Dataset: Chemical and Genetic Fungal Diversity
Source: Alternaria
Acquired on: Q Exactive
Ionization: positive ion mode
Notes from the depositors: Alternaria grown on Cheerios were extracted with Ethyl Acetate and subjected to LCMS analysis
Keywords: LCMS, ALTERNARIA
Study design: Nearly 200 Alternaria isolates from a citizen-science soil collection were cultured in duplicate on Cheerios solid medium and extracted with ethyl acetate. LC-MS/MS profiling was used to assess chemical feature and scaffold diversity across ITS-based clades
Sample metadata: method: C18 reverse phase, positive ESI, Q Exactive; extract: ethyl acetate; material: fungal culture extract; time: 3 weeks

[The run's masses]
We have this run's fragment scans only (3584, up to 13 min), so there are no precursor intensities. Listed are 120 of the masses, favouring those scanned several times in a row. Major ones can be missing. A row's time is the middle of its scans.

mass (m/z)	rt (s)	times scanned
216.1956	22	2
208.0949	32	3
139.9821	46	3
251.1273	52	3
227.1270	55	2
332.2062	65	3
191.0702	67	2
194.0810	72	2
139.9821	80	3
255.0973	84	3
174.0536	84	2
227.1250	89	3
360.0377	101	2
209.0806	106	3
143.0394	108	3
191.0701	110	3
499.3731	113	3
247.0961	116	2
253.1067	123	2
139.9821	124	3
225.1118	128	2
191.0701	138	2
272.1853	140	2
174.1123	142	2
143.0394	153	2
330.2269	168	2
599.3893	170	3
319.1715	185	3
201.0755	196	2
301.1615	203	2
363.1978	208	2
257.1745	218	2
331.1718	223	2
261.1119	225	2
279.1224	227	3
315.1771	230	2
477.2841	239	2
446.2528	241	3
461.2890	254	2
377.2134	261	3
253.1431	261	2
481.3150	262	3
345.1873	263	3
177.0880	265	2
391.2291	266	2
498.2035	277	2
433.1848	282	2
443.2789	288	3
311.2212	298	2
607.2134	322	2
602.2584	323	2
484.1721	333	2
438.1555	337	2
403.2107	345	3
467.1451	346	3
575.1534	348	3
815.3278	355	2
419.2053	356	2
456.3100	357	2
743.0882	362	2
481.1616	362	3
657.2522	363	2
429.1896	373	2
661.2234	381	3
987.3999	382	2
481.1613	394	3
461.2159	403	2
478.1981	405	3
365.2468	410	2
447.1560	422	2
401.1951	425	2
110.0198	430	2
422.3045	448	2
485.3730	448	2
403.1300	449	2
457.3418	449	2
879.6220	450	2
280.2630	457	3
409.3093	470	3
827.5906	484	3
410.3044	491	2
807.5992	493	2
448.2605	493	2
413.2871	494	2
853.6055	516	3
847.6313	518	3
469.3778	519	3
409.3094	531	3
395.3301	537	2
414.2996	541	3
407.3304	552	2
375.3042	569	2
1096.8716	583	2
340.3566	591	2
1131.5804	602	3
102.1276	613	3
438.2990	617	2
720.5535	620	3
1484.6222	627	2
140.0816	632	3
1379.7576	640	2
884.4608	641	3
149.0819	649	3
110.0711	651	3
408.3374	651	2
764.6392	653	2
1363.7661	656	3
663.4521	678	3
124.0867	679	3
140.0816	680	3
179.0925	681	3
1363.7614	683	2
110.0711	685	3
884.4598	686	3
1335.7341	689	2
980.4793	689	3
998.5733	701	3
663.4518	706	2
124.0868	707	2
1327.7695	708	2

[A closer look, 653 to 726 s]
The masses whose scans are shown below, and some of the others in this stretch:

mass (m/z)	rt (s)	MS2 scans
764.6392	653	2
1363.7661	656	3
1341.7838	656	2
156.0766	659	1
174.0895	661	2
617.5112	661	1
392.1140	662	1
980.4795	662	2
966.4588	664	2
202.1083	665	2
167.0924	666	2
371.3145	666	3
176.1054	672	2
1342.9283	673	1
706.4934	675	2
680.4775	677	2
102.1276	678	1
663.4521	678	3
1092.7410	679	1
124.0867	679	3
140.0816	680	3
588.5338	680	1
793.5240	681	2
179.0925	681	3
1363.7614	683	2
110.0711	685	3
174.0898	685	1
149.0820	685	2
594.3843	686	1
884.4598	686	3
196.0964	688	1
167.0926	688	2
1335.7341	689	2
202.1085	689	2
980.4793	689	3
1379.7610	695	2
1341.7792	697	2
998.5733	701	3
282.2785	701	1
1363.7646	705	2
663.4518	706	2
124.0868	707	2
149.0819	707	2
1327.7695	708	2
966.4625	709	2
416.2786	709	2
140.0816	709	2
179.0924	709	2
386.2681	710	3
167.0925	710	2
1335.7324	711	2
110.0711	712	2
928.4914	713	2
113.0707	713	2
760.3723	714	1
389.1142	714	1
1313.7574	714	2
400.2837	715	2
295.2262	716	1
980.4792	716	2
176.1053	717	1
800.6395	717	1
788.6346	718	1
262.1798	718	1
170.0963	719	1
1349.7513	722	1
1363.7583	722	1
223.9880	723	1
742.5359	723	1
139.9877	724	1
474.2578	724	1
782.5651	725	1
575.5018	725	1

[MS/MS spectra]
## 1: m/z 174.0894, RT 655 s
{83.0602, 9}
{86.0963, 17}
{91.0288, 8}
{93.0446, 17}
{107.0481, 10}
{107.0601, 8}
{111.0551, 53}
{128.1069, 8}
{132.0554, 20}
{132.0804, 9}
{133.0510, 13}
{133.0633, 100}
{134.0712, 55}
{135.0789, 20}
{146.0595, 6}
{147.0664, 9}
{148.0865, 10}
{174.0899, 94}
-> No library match. No confident formula. Small ions: 147.0664 C7H7N4+, 134.0712 C7H8N3+, 132.0804 C9H10N+, 132.0554 C7H6N3+, 107.0601 C6H7N2+, 86.0963 C5H12N+. Commonly read as 86.0963 (leucine or isoleucine immonium), though other structures fit.

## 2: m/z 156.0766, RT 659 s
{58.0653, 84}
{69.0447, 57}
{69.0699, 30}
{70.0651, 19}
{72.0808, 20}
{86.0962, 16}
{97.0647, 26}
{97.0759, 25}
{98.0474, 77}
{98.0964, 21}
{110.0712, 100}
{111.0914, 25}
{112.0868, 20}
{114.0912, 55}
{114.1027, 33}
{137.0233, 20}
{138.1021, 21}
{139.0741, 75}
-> [M+H]+ of C6H9N3O2; best candidate, uncertain: histidine, NC(Cc1c[nH]cn1)C(=O)O. Confidence 0.58.
Possible structures for C6H9N3O2 [M+H]+ (probability): histidine, NC(Cc1c[nH]cn1)C(=O)O: 0.58 | other: 0.42
Fragment ions: 58.0653 = C3H8N+ (C3H2N2O2 lost) | 69.0447 = C3H5N2+ (C3H5NO2 lost) | 69.0699 = C5H9+ (CHN3O2 lost) | 70.0651 = C4H8N+ (C2H2N2O2 lost) | 72.0808 = C4H10N+ (C2N2O2 lost) | 97.0759 = C5H9N2+ (CHNO2 lost) | 110.0712 = C5H8N3+ (CH2O2 lost) | 112.0868 = C5H10N3+ (CO2 lost) | 139.0741 = C6H9N3O+•

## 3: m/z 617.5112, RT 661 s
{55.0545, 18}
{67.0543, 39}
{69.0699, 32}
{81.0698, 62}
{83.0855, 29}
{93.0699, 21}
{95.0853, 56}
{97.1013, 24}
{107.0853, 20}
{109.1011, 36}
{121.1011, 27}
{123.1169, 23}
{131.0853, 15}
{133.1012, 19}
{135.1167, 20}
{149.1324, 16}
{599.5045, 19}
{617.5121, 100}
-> Best ion formula, uncertain: C39H69O5+.
Fragment ions: 55.0545 = C4H7+ | 67.0543 = C5H7+ | 69.0699 = C5H9+ | 81.0698 = C6H9+ | 83.0855 = C6H11+ | 93.0699 = C7H9+ | 95.0853 = C7H11+ | 97.1013 = C7H13+ | 107.0853 = C8H11+ | 109.1011 = C8H13+ | 121.1011 = C9H13+ | 123.1169 = C9H15+ | 131.0853 = C10H11+ | 133.1012 = C10H13+ | 135.1167 = C10H15+ | 149.1324 = C11H17+ | 599.5045 = C39H67O4+ (H2O lost) | 617.5121 = C39H69O5+ (precursor)

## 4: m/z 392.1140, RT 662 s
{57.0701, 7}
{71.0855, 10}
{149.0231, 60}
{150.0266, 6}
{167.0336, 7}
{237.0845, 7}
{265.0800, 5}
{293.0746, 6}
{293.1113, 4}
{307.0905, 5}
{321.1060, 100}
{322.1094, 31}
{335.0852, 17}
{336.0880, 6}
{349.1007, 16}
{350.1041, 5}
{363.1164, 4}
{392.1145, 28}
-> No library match. No confident formula. Small ions: 71.0855 C5H11+, 57.0701 C4H9+.

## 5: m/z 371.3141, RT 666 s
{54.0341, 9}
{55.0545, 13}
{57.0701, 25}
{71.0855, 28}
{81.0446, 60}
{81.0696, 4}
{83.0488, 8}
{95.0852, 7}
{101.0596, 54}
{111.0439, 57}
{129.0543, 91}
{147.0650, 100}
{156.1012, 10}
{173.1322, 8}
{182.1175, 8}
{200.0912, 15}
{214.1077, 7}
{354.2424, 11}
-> Likely Di(2-ethylhexyl) adipate, CCCCC(CC)COC(=O)CCCCC(=O)OCC(CC)CCCC (C22H42O4, [M+H]+). Confidence 0.85.
Possible structures for C22H42O4 [M+H]+ (probability): Di(2-ethylhexyl) adipate, CCCCC(CC)COC(=O)CCCCC(=O)OCC(CC)CCCC: 0.85 | other: 0.15
Fragment ions: 55.0545 = C4H7+ | 57.0701 = C4H9+ (piece *CCCC) | 71.0855 = C5H11+ | 81.0696 = C6H9+ | 95.0852 = C7H11+ | 101.0596 = C5H9O2+ | 111.0439 = C6H7O2+ | 129.0543 = C6H9O3+ | 147.0650 = C6H11O4+ | 173.1322 = C13H17+

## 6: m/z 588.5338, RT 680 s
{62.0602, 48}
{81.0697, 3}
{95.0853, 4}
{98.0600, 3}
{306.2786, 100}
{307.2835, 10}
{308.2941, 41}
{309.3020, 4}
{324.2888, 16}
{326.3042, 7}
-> C38H70NO3+; most likely C38H69NO3 as [M+H]+. No structure assigned. Confidence 0.92.
Possible structures for C38H69NO3 [M+H]+ (probability): CCCCCC=CCC=CCCCCCCCC(=O)NCCOC(=O)CCCCCCCC=CCCCCCCCC (in silico): 0.19 | other: 0.81
Fragment ions: 62.0602 = C2H8NO+ | 95.0853 = C7H11+ | 306.2786 = C20H36NO+ | 308.2941 = C20H38NO+ | 324.2888 = C20H38NO2+ | 326.3042 = C20H40NO2+

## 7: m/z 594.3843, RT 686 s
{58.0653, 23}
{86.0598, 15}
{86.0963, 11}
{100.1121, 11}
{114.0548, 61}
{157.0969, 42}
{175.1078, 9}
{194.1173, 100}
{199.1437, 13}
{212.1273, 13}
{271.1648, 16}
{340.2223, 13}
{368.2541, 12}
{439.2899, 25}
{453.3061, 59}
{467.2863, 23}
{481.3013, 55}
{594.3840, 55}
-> C30H52N5O7+; most likely C30H51N5O7 as [M+H]+. No structure assigned. Confidence 0.99.
Possible structures for C30H51N5O7 [M+H]+ (probability): Destruxin B, CCC(C)C1N=C(O)C2CCCN2C(=O)C(CC(C)C)OC(=O)CCN=C(O)C(C)N(C)C(=O)C(C(C)C)N(C)C1=O: 0.10 | Bursaphelocide-B, CCC(C)C1N=C(O)C2CCCN2C(=O)C(C(C)CC)OC(=O)CCN=C(O)C(C)N(C)C(=O)C(C(C)C)N(C)C1=O: 0.05 | other: 0.85
Fragment ions: 58.0653 = C3H8N+ | 86.0598 = C4H8NO+ | 86.0963 = C5H12N+ | 100.1121 = C6H14N+ | 114.0548 = C5H8NO2+ | 157.0969 = C7H13N2O2+ | 175.1078 = C7H15N2O3+ | 194.1173 = C11H16NO2+ | 199.1437 = C10H19N2O2+ | 212.1273 = C11H18NO3+ | 271.1648 = C13H23N2O4+ | 340.2223 = C17H30N3O4+ | 368.2541 = C19H34N3O4+ | 439.2899 = C22H39N4O5+ | 453.3061 = C23H41N4O5+ | 467.2863 = C23H39N4O6+ | 481.3013 = C24H41N4O6+ | 594.3840 = C30H52N5O7+ (precursor)

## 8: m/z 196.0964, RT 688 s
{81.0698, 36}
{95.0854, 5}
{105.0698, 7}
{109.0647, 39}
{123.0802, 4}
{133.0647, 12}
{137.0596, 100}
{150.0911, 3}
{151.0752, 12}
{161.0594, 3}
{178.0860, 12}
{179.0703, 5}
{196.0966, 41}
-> The ion is C10H14NO3+. Confidence 1.00.
Fragment ions: 81.0698 = C6H9+ | 95.0854 = C7H11+ | 105.0698 = C8H9+ (C2H5NO3 lost) | 109.0647 = C7H9O+ (C3H5NO2 lost) | 123.0802 = C8H11O+ (C2H3NO2 lost) | 133.0647 = C9H9O+ (CH5NO2 lost) | 137.0596 = C8H9O2+ (C2H5NO lost) | 151.0752 = C9H11O2+ (CH3NO lost) | 178.0860 = C10H12NO2+ (H2O lost) | 179.0703 = C10H11O3+ (NH3 lost) | 196.0966 = C10H14NO3+ (precursor)

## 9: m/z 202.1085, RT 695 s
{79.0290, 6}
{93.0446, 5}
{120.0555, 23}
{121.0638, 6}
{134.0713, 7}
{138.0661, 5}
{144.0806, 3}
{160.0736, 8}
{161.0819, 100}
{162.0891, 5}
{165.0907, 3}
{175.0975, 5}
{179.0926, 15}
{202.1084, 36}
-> The ion is C10H12N5+. Confidence 0.99.
Fragment ions: 79.0290 = C4H3N2+ | 93.0446 = C5H5N2+ | 120.0555 = C6H6N3+ (C4H6N2 lost) | 134.0713 = C7H8N3+ (C3H4N2 lost) | 161.0819 = C8H9N4+ (C2H3N lost) | 175.0975 = C9H11N4+ (HCN lost) | 202.1084 = C10H12N5+ (precursor)

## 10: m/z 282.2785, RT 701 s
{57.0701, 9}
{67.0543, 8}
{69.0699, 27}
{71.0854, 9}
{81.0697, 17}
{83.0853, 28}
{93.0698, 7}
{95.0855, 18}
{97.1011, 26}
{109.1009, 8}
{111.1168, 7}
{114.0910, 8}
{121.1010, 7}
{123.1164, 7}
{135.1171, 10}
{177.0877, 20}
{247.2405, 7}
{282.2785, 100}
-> The ion is C18H36NO+. Confidence 0.99.
Fragment ions: 57.0701 = C4H9+ | 67.0543 = C5H7+ | 69.0699 = C5H9+ | 71.0854 = C5H11+ | 81.0697 = C6H9+ | 83.0853 = C6H11+ | 93.0698 = C7H9+ | 95.0855 = C7H11+ | 97.1011 = C7H13+ | 109.1009 = C8H13+ | 111.1168 = C8H15+ | 114.0910 = C6H12NO+ | 121.1010 = C9H13+ | 123.1164 = C9H15+ | 135.1171 = C10H15+ | 282.2785 = C18H36NO+ (precursor)

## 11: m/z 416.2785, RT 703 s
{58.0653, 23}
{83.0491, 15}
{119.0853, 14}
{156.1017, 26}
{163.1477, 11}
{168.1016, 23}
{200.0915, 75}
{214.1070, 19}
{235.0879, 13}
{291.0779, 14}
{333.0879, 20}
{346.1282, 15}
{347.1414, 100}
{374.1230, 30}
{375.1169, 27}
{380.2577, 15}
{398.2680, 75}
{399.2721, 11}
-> C25H38NO4+; most likely C25H37NO4 as [M+H]+. No structure assigned. Confidence 0.99.
Possible structures for C25H37NO4 [M+H]+ (probability): CC1CC(C)C2C(C=CC(C3(C)OC3C)C2C(=O)C2=C(O)C(C(C)C)N(C)C2=O)C1: 0.26 | other: 0.74
Fragment ions: 58.0653 = C3H8N+ | 83.0491 = C5H7O+ | 119.0853 = C9H11+ | 156.1017 = C8H14NO2+ | 163.1477 = C12H19+ | 168.1016 = C9H14NO2+ | 200.0915 = C9H14NO4+ | 214.1070 = C10H16NO4+ | 380.2577 = C25H34NO2+ (2 H2O lost) | 398.2680 = C25H36NO3+ (H2O lost)

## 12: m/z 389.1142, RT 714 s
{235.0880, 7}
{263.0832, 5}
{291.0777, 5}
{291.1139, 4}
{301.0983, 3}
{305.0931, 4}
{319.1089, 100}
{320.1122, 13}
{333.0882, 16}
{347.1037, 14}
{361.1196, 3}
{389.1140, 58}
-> Reads as metal adduct ion. Confidence 0.74.

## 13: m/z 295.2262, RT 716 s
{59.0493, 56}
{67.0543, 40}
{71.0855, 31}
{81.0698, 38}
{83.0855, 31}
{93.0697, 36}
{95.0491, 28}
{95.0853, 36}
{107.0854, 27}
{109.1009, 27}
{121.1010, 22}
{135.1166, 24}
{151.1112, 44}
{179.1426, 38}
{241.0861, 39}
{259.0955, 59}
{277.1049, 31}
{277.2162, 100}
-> C18H31O3+; most likely C18H30O3 as [M+H]+. No structure assigned. Confidence 0.84.
Fragment ions: 59.0493 = C3H7O+ | 67.0543 = C5H7+ | 71.0855 = C5H11+ | 81.0698 = C6H9+ | 83.0855 = C6H11+ | 93.0697 = C7H9+ | 95.0491 = C6H7O+ | 95.0853 = C7H11+ | 107.0854 = C8H11+ | 109.1009 = C8H13+ | 121.1010 = C9H13+ | 135.1166 = C10H15+ | 151.1112 = C10H15O+ | 179.1426 = C12H19O+ | 277.2162 = C18H29O2+ (H2O lost)

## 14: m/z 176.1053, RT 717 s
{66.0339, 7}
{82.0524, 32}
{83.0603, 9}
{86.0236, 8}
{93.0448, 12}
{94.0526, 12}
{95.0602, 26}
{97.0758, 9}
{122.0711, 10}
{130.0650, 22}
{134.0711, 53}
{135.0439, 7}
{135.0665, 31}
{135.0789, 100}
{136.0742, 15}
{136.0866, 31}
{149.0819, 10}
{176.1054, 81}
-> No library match. No confident formula. Small ions: 149.0819 C7H9N4+, 136.0866 C7H10N3+, 135.0665 C6H7N4+, 134.0711 C7H8N3+, 130.0650 C9H8N+, 122.0711 C6H8N3+, 66.0339 C4H4N+. Commonly read as 130.0650 (indole methylene), though other structures fit.

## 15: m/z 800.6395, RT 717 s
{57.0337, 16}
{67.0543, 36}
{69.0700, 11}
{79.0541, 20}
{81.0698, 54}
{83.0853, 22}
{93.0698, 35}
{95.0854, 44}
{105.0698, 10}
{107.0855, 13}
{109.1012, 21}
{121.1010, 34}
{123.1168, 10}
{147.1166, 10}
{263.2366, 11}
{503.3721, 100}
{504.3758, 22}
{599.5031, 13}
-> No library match. No confident formula. Small ions: 147.1166 C11H15+, 123.1168 C9H15+, 121.1010 C9H13+, 109.1012 C8H13+, 107.0855 C8H11+, 105.0698 C8H9+, 95.0854 C7H11+, 93.0698 C7H9+, 83.0853 C6H11+, 81.0698 C6H9+, 79.0541 C6H7+, 69.0700 C5H9+, 67.0543 C5H7+, 57.0337 C3H5O+.

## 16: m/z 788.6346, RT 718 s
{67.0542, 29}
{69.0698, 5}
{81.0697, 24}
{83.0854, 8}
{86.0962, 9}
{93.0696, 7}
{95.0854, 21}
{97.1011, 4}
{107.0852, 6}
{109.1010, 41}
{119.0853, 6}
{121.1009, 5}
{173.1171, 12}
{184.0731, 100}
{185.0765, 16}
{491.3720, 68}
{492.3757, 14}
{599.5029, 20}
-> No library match. No confident formula. Small ions: 173.1171 C9H17O3+, 121.1009 C9H13+, 119.0853 C9H11+, 109.1010 C8H13+, 107.0852 C8H11+, 95.0854 C7H11+, 93.0696 C7H9+, 86.0962 C5H12N+, 83.0854 C6H11+, 81.0697 C6H9+, 69.0698 C5H9+, 67.0542 C5H7+.

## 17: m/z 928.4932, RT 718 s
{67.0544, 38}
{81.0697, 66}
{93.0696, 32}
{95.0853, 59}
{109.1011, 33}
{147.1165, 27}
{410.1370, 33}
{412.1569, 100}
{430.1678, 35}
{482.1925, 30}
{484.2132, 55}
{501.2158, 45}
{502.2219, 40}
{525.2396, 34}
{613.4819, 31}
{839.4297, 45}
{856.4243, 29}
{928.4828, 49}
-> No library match. No confident formula. Small ions: 147.1165 C11H15+, 109.1011 C8H13+, 95.0853 C7H11+, 93.0696 C7H9+, 81.0697 C6H9+, 67.0544 C5H7+.

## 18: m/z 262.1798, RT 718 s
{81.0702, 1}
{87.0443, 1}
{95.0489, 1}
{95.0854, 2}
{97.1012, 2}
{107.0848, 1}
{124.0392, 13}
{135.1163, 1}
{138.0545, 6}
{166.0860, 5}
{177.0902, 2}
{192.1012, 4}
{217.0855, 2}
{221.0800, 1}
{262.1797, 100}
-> The ion is C16H24NO2+. Confidence 1.00.
Fragment ions: 81.0702 = C6H9+ | 87.0443 = C4H7O2+ | 95.0489 = C6H7O+ | 95.0854 = C7H11+ | 97.1012 = C7H13+ | 107.0848 = C8H11+ | 124.0392 = C6H6NO2+ | 135.1163 = C10H15+ | 138.0545 = C7H8NO2+ | 166.0860 = C9H12NO2+ (C7H12 lost) | 177.0902 = C11H13O2+ (C5H11N lost) | 192.1012 = C11H14NO2+ (C5H10 lost) | 262.1797 = C16H24NO2+ (precursor)

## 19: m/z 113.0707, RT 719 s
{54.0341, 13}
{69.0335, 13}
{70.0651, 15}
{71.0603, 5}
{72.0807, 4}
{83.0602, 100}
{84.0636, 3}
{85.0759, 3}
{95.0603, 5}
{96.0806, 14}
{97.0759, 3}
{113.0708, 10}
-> C5H9N2O+; most likely C5H8N2O as [M+H]+. No structure assigned. Confidence 0.76.
Fragment ions: 54.0341 = C3H4N+ (C2H5NO lost) | 69.0335 = C4H5O+ (CH4N2 lost) | 70.0651 = C4H8N+ (HNCO lost) | 71.0603 = C3H7N2+ (C2H2O lost) | 83.0602 = C4H7N2+ (CH2O lost) | 95.0603 = C5H7N2+ (H2O lost) | 113.0708 = C5H9N2O+ (precursor)

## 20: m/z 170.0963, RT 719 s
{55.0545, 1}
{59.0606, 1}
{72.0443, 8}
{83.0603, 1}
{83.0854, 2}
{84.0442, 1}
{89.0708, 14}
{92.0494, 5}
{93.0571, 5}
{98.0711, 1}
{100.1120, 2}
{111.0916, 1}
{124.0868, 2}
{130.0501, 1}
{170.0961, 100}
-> The ion is C12H12N+.

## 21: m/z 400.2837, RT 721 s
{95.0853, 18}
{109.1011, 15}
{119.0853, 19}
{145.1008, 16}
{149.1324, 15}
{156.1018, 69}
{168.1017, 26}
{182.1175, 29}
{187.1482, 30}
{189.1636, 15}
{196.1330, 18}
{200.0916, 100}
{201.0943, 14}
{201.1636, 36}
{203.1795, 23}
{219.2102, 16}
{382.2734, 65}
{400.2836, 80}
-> C25H38NO3+; most likely C25H37NO3 as [M+H]+. No structure assigned. Confidence 0.92.
Possible structures for C25H37NO3 [M+H]+ (probability): CC=C(C)C1C(C)=CC2CCCC(C)C2C1C(=O)C1=C(O)C(C(C)C)N(C)C1=O: 0.42 | CC=C(C)C1C(C)=CC2CCCC(C)C2C1C(O)=C1C(=O)NC(C(C)CC)C1=O (in silico): 0.04 | other: 0.54
Fragment ions: 95.0853 = C7H11+ | 109.1011 = C8H13+ | 119.0853 = C9H11+ | 145.1008 = C11H13+ | 149.1324 = C11H17+ | 156.1018 = C8H14NO2+ | 168.1017 = C9H14NO2+ | 182.1175 = C10H16NO2+ | 187.1482 = C14H19+ | 189.1636 = C14H21+ | 196.1330 = C11H18NO2+ | 201.1636 = C15H21+ | 203.1795 = C15H23+ | 219.2102 = C16H27+ | 382.2734 = C25H36NO2+ (H2O lost) | 400.2836 = C25H38NO3+ (precursor)

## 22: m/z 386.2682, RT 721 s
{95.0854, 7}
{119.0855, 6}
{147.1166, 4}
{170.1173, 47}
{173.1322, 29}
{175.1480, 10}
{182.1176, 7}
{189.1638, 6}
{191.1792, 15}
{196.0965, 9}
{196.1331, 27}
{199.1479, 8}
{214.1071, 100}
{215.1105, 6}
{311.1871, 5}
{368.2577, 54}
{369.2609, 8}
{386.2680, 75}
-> C24H36NO3+; most likely C24H35NO3 as [M+H]+. No structure assigned. Confidence 0.92.
Fragment ions: 95.0854 = C7H11+ | 119.0855 = C9H11+ | 147.1166 = C11H15+ | 170.1173 = C9H16NO2+ | 173.1322 = C13H17+ | 175.1480 = C13H19+ | 182.1176 = C10H16NO2+ | 189.1638 = C14H21+ | 191.1792 = C14H23+ | 196.0965 = C10H14NO3+ | 196.1331 = C11H18NO2+ | 199.1479 = C15H19+ | 368.2577 = C24H34NO2+ (H2O lost) | 386.2680 = C24H36NO3+ (precursor)

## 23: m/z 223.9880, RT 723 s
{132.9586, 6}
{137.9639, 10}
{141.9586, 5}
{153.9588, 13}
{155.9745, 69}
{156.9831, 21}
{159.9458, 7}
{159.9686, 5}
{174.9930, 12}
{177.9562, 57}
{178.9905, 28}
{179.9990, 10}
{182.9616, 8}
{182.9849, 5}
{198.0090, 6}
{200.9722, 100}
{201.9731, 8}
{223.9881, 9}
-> Reads as inorganic or metal-containing ion. Confidence 0.80.

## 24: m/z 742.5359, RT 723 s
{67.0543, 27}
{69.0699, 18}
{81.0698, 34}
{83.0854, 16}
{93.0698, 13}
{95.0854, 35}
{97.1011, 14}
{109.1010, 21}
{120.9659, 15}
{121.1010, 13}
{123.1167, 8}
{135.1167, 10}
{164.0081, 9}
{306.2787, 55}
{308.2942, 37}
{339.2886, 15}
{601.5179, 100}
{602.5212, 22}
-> Level 3: PE 36:3 | C41H76NO8P | [M+H]+.
Fragment ions: 67.0543 = C5H7+ | 69.0699 = C5H9+ | 81.0698 = C6H9+ | 83.0854 = C6H11+ | 93.0698 = C7H9+ | 95.0854 = C7H11+ | 97.1011 = C7H13+ | 109.1010 = C8H13+ | 121.1010 = C9H13+ | 123.1167 = C9H15+ | 135.1167 = C10H15+ | 306.2787 = C20H36NO+ | 308.2942 = C20H38NO+ | 339.2886 = C21H39O3+ | 601.5179 = C39H69O4+

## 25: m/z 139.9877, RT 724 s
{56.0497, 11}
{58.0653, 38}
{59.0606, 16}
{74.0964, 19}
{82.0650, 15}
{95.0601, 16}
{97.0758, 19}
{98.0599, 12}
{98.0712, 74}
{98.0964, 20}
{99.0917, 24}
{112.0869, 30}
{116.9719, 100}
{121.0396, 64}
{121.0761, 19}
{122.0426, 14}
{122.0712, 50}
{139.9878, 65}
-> Reads as inorganic or metal-containing ion. This scan alone may not settle the call. Confidence 0.78.

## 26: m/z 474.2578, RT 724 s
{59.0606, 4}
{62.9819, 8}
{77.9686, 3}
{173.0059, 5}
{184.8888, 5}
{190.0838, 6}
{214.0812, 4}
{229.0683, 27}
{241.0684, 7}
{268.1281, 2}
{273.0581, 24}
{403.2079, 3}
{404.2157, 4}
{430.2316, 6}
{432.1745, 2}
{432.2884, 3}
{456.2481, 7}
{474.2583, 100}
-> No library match. No confident formula. Mass differences fit H2O to 456.2481. Small ions: 59.0606 C2H7N2+.

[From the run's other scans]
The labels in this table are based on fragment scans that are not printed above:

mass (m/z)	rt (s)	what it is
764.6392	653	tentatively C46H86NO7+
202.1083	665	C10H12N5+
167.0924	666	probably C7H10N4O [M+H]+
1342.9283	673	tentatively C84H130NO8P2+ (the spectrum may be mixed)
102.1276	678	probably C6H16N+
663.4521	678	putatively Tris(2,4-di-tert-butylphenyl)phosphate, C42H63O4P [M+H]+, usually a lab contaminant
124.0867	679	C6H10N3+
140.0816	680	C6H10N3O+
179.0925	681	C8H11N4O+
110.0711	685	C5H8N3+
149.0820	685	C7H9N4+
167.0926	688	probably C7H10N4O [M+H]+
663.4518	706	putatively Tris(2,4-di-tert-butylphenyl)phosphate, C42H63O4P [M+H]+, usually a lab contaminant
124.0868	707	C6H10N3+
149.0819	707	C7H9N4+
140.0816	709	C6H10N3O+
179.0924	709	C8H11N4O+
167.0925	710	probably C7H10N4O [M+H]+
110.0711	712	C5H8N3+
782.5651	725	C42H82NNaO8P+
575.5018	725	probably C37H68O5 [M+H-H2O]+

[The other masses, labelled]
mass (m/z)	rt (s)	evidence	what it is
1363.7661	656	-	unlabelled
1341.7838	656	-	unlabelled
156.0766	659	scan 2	tentatively histidine, C6H9N3O2 [M+H]+
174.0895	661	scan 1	unlabelled
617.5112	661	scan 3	tentatively C39H69O5+
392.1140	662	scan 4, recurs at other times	unlabelled (perhaps background, or a peak's tail)
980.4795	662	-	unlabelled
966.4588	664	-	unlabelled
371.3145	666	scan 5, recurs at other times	likely Di(2-ethylhexyl) adipate, C22H42O4 [M+H]+, usually a lab contaminant (perhaps background, or a peak's tail)
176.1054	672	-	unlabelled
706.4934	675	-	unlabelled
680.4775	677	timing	probably [M+NH4]+ of the molecule that gives 663.4521 (putatively Tris(2,4-di-tert-butylphenyl)phosphate), usually a lab contaminant
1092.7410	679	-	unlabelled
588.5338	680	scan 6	probably C38H69NO3 [M+H]+
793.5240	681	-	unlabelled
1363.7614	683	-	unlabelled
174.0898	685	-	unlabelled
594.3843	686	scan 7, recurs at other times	probably C30H51N5O7 [M+H]+ (perhaps background, or a peak's tail)
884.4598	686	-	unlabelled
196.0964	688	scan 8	C10H14NO3+
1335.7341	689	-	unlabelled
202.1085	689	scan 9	C10H12N5+
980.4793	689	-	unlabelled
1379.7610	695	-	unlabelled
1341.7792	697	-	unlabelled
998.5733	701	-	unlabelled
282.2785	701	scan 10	C18H36NO+
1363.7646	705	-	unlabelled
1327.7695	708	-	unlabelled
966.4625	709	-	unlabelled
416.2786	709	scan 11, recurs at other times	probably C25H37NO4 [M+H]+ (perhaps background, or a peak's tail)
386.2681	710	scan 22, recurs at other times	probably C24H35NO3 [M+H]+ (perhaps background, or a peak's tail)
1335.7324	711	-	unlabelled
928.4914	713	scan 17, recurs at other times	unlabelled (perhaps background, or a peak's tail)
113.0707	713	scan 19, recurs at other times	probably C5H8N2O [M+H]+ (perhaps background, or a peak's tail)
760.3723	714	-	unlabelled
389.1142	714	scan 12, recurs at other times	probably a metal adduct ion (perhaps background, or a peak's tail)
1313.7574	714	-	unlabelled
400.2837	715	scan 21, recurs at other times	probably C25H37NO3 [M+H]+ (perhaps background, or a peak's tail)
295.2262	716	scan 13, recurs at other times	probably C18H30O3 [M+H]+ (perhaps background, or a peak's tail)
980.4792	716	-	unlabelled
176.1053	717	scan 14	unlabelled
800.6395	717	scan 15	unlabelled
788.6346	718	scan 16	unlabelled
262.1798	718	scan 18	C16H24NO2+
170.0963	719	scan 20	probably C12H12N+
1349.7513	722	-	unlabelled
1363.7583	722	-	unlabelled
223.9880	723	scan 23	probably an inorganic or metal-containing ion
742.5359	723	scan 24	PE 36:3, C41H76NO8P [M+H]+
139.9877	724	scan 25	probably an inorganic or metal-containing ion
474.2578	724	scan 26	unlabelled

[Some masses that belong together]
- At 678 s, 2 masses probably come from one molecule, putatively Tris(2,4-di-tert-butylphenyl)phosphate (C42H63O4P), usually a lab contaminant: 663.4521 [M+H]+ and 680.4775 [M+NH4]+.